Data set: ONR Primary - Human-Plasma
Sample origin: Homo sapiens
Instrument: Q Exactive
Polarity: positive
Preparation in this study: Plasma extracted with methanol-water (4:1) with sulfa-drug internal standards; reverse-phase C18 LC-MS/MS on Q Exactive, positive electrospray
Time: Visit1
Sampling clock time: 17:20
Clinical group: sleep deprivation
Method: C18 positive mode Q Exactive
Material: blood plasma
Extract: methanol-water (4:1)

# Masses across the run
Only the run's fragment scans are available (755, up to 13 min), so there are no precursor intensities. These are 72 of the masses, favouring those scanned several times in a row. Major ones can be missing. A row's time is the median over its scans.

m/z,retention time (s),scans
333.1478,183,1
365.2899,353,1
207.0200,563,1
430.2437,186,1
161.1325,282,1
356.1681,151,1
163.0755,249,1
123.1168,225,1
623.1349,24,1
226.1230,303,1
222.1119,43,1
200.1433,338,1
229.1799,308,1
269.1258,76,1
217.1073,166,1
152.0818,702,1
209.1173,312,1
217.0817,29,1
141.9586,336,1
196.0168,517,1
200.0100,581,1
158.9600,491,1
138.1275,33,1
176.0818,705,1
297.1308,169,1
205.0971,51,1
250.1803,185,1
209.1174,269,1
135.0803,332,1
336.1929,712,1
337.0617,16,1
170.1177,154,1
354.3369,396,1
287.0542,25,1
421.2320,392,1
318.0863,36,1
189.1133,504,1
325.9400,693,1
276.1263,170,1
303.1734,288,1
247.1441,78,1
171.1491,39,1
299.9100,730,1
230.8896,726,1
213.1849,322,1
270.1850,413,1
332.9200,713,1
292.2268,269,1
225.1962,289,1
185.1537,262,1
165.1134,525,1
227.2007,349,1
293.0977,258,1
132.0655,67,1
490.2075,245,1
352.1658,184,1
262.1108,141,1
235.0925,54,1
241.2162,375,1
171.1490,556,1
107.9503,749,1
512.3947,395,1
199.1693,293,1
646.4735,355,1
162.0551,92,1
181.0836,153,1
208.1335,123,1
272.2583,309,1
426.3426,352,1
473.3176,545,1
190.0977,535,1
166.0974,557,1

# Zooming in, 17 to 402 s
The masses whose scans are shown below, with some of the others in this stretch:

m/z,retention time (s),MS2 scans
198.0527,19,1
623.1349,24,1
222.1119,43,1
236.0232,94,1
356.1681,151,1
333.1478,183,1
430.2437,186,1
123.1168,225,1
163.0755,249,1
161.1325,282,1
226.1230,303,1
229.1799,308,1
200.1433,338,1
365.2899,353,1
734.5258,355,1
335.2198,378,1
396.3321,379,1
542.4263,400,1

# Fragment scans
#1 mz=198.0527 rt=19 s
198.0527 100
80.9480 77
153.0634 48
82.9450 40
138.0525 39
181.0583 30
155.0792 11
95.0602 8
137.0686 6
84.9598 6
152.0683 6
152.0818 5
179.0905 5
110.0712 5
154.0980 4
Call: Fragments with one fitting formula: 110.0712 C5H8N3+, 95.0602 C5H7N2+.

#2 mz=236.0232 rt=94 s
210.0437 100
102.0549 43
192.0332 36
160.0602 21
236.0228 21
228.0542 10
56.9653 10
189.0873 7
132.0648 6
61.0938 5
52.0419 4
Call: Likely calcium adduct ion: CaC9H10NO4+. Confidence 0.58.

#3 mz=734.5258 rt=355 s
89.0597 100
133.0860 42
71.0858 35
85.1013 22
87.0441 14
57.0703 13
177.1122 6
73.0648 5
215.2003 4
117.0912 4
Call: [M+NH4]+ of C35H72O14; a weak lead is CCCCCCCCCOCCOCCOCCOCCOCCOCCOCCOCCOCCOCCOCCOCCOCCO or something close to it. Confidence 0.52. Likely class: Organooxygen compounds.
Ranked candidates for C35H72O14 [M+NH4]+:
CCCCCCCCCOCCOCCOCCOCCOCCOCCOCCOCCOCCOCCOCCOCCOCCO, p=0.40
other, p=0.60
Annotated peaks:
m/z 215.2003 C13H27O2+
m/z 177.1122 C8H17O4+
m/z 133.0860 C6H13O3+
m/z 117.0912 C6H13O2+
m/z 89.0597 C4H9O2+
m/z 87.0441 C4H7O2+
m/z 85.1013 C6H13+
m/z 73.0648 C4H9O+
m/z 71.0858 C5H11+
m/z 57.0703 C4H9+

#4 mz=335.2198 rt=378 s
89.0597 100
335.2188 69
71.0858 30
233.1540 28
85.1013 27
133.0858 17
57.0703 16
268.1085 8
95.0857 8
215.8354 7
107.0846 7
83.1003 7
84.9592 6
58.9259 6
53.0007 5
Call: Best ion formula, uncertain: C18H32NaO4+. Confidence 0.51.
Annotated peaks:
m/z 335.2188 precursor
m/z 233.1540 C15H21O2+
m/z 107.0846 C8H11+
m/z 95.0857 C7H11+
m/z 85.1013 C6H13+
m/z 71.0858 C5H11+
m/z 57.0703 C4H9+
m/z 53.0007 CH2NaO+

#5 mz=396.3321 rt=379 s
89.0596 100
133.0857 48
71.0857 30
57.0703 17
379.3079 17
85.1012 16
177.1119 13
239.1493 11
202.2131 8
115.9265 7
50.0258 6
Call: [M+NH4]+ of C20H42O6; a weak lead is 2-[2-[2-[2-(2-decoxyethoxy)ethoxy]ethoxy]ethoxy]ethanol, CCCCCCCCCCOCCOCCOCCOCCOCCO or something close to it. Confidence 0.51. Likely class: Organooxygen compounds.
Annotated peaks:
m/z 239.1493 C10H23O6+
m/z 177.1119 C8H17O4+
m/z 133.0857 C6H13O3+
m/z 89.0596 C4H9O2+
m/z 85.1012 C6H13+
m/z 71.0857 C5H11+
m/z 57.0703 C4H9+

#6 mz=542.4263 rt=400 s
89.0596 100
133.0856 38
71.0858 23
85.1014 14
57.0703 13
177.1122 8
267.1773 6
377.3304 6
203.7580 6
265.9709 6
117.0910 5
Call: [M+NH4]+ of C27H56O9; a weak lead is CCCCCCCCCCCOCCOCCOCCOCCOCCOCCOCCOCCO or something close to it. Confidence 0.59. Likely class: Organooxygen compounds.
Annotated peaks:
m/z 177.1122 C8H17O4+
m/z 133.0856 C6H13O3+
m/z 117.0910 C6H13O2+
m/z 89.0596 C4H9O2+
m/z 85.1014 C6H13+
m/z 71.0858 C5H11+
m/z 57.0703 C4H9+

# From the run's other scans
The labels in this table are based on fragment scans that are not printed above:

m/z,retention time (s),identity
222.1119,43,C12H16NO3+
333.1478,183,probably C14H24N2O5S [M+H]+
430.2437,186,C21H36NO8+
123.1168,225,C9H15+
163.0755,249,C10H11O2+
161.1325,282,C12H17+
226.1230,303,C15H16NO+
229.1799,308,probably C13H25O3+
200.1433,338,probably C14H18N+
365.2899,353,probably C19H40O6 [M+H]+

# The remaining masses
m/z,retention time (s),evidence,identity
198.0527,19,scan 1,unassigned
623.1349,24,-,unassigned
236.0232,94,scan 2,probably a calcium adduct ion
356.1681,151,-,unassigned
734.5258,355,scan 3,"tentatively CCCCCCCCCOCCOCCOCCOCCOCCOCCOCCOCCOCCOCCOCCOCCOCCO or an isomer, C35H72O14 [M+NH4]+, usually a lab contaminant"
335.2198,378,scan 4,tentatively C18H32NaO4+
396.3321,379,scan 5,"tentatively 2-[2-[2-[2-(2-decoxyethoxy)ethoxy]ethoxy]ethoxy]ethanol or an isomer, C20H42O6 [M+NH4]+, usually a lab contaminant"
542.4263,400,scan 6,"tentatively CCCCCCCCCCCOCCOCCOCCOCCOCCOCCOCCOCCO or an isomer, C27H56O9 [M+NH4]+, usually a lab contaminant"